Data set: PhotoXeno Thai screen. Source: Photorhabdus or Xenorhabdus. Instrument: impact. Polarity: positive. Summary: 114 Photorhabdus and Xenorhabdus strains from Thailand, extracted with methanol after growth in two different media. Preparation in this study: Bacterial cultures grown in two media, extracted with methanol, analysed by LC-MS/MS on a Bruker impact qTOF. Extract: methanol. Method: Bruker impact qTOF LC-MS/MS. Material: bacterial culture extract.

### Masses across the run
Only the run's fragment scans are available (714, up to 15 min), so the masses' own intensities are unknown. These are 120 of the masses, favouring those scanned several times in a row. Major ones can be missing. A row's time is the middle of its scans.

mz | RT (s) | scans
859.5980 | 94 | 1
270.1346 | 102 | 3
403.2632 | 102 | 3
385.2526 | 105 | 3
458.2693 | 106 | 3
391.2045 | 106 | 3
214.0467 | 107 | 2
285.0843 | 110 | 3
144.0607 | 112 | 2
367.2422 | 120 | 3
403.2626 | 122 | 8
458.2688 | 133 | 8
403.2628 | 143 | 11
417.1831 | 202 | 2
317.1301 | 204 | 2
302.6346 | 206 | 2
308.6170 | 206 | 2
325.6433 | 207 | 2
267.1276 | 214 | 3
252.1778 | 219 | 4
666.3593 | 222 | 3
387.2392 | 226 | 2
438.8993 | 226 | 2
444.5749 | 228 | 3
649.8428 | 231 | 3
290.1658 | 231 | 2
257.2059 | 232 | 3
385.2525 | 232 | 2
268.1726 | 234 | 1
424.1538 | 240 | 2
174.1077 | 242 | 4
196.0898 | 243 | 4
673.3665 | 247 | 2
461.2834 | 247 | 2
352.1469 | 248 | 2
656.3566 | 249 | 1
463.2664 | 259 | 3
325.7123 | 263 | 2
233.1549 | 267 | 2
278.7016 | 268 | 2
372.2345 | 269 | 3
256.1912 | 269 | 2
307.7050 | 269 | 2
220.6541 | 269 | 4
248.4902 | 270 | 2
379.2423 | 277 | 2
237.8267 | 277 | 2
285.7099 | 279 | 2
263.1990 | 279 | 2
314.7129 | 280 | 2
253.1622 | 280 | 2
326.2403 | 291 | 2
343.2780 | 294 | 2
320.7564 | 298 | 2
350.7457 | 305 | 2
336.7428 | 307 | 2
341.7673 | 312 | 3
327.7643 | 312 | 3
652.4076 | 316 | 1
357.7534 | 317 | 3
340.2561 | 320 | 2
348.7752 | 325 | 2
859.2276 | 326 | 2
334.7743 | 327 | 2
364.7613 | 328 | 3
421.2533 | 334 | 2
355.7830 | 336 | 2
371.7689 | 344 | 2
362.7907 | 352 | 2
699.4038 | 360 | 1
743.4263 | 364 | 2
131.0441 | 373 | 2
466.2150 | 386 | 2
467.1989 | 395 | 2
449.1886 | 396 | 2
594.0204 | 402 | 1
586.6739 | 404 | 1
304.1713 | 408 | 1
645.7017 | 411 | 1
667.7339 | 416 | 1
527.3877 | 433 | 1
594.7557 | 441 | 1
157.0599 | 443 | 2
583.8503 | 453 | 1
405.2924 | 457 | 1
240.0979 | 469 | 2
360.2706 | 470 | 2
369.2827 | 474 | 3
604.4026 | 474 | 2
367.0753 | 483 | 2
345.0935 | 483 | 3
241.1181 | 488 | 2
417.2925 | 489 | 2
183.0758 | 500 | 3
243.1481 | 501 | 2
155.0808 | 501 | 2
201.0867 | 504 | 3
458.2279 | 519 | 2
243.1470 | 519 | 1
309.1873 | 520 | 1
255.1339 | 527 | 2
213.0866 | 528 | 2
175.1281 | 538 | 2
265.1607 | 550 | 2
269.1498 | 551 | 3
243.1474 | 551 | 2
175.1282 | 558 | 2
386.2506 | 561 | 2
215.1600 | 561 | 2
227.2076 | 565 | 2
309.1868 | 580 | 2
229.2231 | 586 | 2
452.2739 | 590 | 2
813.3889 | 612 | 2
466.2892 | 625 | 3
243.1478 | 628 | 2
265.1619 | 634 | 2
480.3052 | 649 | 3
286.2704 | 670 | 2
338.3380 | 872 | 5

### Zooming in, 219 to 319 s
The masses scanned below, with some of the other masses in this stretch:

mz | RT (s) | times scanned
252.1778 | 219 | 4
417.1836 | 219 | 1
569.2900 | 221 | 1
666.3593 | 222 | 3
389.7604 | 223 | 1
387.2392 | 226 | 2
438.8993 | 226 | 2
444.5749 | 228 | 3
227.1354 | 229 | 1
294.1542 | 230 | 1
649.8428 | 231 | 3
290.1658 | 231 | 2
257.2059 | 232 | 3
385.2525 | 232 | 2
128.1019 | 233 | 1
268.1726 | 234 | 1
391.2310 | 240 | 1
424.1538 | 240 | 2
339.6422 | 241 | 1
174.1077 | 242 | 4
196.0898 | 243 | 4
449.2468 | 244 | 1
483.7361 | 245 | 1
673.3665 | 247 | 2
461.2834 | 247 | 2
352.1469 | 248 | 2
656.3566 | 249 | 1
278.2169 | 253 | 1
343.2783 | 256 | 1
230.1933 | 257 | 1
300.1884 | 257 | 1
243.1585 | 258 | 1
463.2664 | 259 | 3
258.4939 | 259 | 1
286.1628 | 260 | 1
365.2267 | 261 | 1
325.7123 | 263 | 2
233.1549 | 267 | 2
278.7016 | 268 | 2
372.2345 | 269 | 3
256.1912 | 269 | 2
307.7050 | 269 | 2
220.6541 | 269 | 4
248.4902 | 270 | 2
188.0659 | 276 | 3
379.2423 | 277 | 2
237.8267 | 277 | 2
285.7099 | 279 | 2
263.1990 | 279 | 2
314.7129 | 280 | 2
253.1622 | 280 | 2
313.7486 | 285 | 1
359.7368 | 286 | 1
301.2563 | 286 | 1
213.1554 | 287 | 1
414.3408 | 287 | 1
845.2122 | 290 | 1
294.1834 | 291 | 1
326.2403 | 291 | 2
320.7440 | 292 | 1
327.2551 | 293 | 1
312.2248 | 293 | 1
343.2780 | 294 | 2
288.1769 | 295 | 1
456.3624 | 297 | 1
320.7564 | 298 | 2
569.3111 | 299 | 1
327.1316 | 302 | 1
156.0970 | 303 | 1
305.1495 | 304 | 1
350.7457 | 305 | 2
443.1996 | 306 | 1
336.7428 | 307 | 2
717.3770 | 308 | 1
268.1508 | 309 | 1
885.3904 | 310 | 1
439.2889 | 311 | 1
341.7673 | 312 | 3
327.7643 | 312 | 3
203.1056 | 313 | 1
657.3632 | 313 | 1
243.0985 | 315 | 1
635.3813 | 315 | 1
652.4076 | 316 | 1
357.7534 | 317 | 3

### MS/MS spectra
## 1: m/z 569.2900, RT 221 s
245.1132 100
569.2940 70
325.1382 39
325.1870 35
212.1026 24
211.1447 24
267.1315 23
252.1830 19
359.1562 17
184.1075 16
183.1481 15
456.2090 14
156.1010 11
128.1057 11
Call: Ion C25H41N6O9+, likely [M+H]+ of C25H40N6O9; structure open. Estimated probability 0.94. Likely class: Peptidomimetics.

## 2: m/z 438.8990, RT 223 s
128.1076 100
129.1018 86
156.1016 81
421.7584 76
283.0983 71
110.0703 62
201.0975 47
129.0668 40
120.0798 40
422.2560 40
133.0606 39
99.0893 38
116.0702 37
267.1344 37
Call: By mass alone: 116.0702 C5H10NO2+, 99.0893 C5H11N2+.

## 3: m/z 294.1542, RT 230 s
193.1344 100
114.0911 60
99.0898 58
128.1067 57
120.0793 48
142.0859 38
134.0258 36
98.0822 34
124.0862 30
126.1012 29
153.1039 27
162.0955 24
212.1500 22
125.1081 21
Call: Losses from the precursor: C6H12O6 to 114.0911. By mass alone: 125.1081 C7H13N2+, 99.0898 C5H11N2+.

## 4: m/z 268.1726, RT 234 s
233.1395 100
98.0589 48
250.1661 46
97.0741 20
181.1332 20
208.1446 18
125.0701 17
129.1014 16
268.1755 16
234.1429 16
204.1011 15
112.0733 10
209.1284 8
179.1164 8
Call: Ranked ion formulas (unconfirmed): C11H26NO6+ 0.14.

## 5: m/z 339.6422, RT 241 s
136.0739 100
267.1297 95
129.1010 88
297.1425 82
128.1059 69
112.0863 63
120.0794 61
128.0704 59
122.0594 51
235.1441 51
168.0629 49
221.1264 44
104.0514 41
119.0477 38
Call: Unknown.

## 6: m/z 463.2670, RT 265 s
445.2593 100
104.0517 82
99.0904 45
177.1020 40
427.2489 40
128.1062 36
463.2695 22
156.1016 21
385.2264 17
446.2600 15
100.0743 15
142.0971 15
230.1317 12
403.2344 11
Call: Ranked ion formulas (unconfirmed): C19H39N6O5S+ 0.10. Losses from the precursor: H2O to 445.2593, 2 H2O to 427.2489. By mass alone: 99.0904 C5H11N2+.

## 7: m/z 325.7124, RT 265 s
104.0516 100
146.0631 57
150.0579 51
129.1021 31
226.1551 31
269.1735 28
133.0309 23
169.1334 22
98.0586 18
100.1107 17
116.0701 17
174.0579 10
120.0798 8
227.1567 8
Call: By mass alone: 116.0701 C5H10NO2+, 100.1107 C6H14N+.

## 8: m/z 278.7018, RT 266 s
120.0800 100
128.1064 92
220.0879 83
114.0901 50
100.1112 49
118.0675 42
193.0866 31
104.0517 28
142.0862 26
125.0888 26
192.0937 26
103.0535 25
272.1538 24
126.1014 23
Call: No confident match or formula.

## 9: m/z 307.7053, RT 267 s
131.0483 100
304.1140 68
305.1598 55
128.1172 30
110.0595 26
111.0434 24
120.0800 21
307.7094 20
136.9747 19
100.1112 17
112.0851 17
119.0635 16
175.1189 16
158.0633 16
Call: By mass alone: 100.1112 C6H14N+.

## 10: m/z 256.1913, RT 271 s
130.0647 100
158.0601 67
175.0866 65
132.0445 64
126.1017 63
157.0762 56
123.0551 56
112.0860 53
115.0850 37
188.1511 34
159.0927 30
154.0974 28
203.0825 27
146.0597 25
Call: Not annotated.

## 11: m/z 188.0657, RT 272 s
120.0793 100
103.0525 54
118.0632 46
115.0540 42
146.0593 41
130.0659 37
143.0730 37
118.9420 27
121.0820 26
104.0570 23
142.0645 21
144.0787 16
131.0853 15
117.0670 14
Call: The ion is C9H11NNaO2+. Estimated probability 0.95. Likely class: Carboxylic acids and derivatives. Another ion of the same compound would help confirm this.

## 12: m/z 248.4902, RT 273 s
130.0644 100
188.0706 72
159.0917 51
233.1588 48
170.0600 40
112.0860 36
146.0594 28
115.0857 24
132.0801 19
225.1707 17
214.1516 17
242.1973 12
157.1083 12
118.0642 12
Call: No annotation.

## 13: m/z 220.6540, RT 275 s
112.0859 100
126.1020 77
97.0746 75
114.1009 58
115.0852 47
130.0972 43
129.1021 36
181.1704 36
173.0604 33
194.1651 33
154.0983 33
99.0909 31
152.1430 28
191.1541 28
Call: No annotation.

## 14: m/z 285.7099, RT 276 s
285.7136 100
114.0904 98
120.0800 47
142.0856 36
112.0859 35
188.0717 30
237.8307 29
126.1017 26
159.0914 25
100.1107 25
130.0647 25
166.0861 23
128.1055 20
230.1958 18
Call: Unknown.

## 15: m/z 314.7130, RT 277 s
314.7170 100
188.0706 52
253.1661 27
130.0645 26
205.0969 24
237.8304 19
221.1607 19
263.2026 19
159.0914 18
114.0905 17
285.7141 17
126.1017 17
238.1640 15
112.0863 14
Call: No annotation.

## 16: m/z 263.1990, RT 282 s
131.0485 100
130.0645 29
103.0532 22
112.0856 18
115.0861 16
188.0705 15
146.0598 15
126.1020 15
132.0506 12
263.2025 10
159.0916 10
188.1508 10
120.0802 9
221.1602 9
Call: Ion formula probably C17H27O2+. This scan alone may not settle the call. Estimated probability 0.75.

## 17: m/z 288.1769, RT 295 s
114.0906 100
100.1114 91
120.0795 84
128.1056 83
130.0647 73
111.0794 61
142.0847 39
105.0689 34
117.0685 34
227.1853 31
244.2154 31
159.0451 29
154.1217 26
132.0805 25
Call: Ranked ion formulas (unconfirmed): C14H26NO5+ 0.40. By mass alone: 100.1114 C6H14N+.

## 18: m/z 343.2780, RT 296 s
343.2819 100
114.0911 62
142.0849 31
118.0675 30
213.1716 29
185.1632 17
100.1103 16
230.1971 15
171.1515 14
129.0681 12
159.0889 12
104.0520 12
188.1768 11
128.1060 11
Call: Ion formula probably C16H35N6O2+. This scan alone may not settle the call. Estimated probability 0.78.

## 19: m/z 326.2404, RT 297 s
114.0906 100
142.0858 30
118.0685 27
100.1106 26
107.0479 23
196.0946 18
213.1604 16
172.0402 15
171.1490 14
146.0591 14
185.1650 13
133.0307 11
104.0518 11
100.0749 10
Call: Ranked ion formulas (unconfirmed): C17H32N3O3+ 0.16. By mass alone: 100.1106 C6H14N+.

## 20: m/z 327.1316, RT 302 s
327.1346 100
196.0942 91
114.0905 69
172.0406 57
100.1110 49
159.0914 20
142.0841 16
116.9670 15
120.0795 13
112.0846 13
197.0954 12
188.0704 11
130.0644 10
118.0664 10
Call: Ion C13H24N2NaO4S+, likely [M+Na]+ of C13H24N2O4S; structure open. Estimated probability 0.86. Likely class: Carboxylic acids and derivatives. Another ion of the same compound would help confirm this.

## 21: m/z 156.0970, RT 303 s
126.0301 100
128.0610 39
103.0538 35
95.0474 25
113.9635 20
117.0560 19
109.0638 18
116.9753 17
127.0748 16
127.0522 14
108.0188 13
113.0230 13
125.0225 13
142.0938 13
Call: No annotation.

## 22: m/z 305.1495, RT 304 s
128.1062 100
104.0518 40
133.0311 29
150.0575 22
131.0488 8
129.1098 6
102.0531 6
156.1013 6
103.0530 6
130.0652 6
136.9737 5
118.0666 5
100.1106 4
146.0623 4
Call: Comes out with scan 20, and together they fit one molecule, C13H24N2O4S, as [M+Na]+ there and [M+H]+ here. So this ion is probably C13H25N2O4S+.

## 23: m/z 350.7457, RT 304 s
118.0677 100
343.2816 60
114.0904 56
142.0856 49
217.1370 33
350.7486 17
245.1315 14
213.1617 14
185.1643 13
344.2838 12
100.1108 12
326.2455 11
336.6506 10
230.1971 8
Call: By mass alone: 100.1108 C6H14N+.

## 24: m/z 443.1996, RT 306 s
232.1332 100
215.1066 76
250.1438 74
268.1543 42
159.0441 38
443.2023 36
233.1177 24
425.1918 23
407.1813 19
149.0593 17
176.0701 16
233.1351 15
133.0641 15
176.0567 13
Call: [M+H]+ of C20H30N2O9, probably Amicoumacin B, CC(C)CC(NC(=O)C(O)C(O)C(N)CC(=O)O)C(O)Cc1cccc(O)c1C(=O)O. Estimated probability 0.74. Likely class: Carboxylic acids and derivatives.
Possible structures for C20H30N2O9 [M+H]+ (probability):
- 74% Amicoumacin B, CC(C)CC(NC(=O)C(O)C(O)C(N)CC(=O)O)C(O)Cc1cccc(O)c1C(=O)O
- 26% other

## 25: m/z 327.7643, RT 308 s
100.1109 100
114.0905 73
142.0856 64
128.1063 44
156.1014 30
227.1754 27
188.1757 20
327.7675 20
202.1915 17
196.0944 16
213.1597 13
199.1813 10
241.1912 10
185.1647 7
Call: By mass alone: 100.1109 C6H14N+.

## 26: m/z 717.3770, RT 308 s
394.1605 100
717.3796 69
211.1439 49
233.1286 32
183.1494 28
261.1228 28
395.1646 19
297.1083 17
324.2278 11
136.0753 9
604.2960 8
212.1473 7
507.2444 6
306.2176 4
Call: Ion C35H53N6O10+, likely [M+H]+ of C35H52N6O10; structure open. Estimated probability 1.00. Likely class: Peptidomimetics.

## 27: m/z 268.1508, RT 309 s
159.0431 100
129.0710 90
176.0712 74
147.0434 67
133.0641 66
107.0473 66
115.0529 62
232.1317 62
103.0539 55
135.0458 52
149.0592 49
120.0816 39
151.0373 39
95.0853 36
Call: Ranked ion formulas (unconfirmed): C14H22NO4+ 0.23. Losses from the precursor: 2 H2O to 232.1317.

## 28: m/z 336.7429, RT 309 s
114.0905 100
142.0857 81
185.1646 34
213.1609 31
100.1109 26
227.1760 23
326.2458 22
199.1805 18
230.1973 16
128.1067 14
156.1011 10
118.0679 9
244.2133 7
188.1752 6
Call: By mass alone: 100.1109 C6H14N+.

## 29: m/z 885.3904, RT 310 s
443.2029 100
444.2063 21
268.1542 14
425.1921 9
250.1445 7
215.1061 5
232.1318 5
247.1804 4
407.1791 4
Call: Elutes with scan 24, and the two masses fit one molecule, C20H30N2O9, as [M+H]+ there and [2M+H]+ here. The ion is then C40H61N4O18+.

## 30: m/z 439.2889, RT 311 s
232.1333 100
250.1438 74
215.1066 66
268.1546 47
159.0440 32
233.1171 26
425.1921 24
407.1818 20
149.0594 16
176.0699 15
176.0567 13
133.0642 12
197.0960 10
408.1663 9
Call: Ion formula probably C22H39N4O5+. Estimated probability 0.59.

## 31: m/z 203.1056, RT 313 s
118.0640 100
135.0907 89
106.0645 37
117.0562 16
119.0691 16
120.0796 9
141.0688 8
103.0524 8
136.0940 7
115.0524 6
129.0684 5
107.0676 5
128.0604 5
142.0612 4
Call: Ion formula probably C13H15O2+. This scan alone may not settle the call. Some main peaks are unassigned, so the spectrum may be mixed.

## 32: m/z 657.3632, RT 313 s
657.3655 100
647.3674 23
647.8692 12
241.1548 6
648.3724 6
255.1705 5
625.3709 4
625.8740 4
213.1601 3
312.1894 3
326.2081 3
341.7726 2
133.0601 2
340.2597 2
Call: The ion is C28H58NaO15+. Another ion of the same compound would help confirm this.

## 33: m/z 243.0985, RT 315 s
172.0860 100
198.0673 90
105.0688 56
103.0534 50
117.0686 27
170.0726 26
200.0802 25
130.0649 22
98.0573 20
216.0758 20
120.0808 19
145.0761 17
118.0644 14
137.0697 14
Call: Ranked ion formulas (unconfirmed): C10H16ClN4O+ 0.11.

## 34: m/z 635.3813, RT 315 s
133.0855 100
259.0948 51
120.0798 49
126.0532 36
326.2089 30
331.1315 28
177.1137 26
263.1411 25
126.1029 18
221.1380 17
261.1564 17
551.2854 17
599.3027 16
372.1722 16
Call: Unassigned.

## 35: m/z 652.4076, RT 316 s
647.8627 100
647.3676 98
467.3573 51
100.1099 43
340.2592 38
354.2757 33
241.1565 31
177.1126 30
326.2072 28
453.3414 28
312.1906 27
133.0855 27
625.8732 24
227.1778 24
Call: Ion formula probably C28H62NO15+. This scan alone may not settle the call. Estimated probability 0.73.

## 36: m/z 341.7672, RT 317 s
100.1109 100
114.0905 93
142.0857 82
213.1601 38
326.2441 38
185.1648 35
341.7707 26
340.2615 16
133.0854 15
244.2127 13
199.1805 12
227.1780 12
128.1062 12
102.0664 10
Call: By mass alone: 100.1109 C6H14N+.

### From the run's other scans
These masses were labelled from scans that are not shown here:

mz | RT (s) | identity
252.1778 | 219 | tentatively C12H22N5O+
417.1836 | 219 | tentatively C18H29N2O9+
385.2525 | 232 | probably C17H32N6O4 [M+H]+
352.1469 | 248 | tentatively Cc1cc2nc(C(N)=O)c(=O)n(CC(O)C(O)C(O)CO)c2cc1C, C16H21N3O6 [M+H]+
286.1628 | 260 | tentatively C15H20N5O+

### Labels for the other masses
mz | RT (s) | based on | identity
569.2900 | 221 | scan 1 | probably C25H40N6O9 [M+H]+
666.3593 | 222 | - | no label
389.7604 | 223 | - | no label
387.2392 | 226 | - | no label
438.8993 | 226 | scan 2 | no label
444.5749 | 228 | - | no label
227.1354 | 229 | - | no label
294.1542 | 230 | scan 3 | no label
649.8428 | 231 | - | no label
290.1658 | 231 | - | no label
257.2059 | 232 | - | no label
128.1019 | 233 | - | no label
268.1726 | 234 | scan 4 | no label
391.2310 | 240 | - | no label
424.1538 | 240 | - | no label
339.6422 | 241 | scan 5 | no label
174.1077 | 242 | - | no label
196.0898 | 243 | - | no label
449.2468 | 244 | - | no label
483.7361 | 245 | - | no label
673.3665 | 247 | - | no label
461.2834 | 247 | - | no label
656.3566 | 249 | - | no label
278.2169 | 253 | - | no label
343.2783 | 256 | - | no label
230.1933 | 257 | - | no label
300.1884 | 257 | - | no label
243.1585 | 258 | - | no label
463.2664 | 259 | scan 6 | no label
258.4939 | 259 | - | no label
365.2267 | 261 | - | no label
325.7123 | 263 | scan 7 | no label
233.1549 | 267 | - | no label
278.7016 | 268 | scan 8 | no label
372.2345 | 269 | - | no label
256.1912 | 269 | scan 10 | no label
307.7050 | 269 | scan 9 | no label
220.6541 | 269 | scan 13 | no label
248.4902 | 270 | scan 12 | no label
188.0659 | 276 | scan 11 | probably C9H11NNaO2+
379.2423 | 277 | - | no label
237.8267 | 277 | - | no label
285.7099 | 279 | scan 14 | no label
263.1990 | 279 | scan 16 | tentatively C17H27O2+
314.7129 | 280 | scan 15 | no label
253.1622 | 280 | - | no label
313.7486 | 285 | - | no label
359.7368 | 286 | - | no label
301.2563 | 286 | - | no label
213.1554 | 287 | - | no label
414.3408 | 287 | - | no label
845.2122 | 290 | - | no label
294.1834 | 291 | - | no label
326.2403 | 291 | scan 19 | no label
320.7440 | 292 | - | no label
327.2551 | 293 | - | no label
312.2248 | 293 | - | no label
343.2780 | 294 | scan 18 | tentatively C16H35N6O2+
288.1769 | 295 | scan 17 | no label
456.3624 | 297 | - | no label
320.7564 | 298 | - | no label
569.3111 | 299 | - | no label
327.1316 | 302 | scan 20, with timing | probably [M+Na]+ of the molecule that gives 305.1495 (C13H24N2O4S)
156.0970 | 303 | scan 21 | no label
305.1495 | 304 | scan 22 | probably C13H24N2O4S [M+H]+
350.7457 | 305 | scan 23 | no label
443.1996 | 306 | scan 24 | likely Amicoumacin B, C20H30N2O9 [M+H]+
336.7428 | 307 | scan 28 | no label
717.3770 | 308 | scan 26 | probably C35H52N6O10 [M+H]+
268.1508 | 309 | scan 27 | no label
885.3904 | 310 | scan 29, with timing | probably [2M+H]+ of the molecule that gives 443.1996 (likely Amicoumacin B)
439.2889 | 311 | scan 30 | tentatively C22H39N4O5+
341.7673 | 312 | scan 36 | no label
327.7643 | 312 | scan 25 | no label
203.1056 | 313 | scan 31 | tentatively C13H15O2+ (the spectrum may be mixed)
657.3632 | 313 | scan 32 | probably C28H58NaO15+
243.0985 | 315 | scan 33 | no label
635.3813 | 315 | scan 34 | no label
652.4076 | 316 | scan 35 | tentatively C28H62NO15+
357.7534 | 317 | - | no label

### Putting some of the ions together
- At 304 s, 2 masses probably come from one molecule, C13H24N2O4S: 305.1495 [M+H]+ and 327.1316 [M+Na]+.
- At 306 s, 2 masses probably come from one molecule, likely Amicoumacin B (C20H30N2O9): 443.1996 [M+H]+ and 885.3904 [2M+H]+.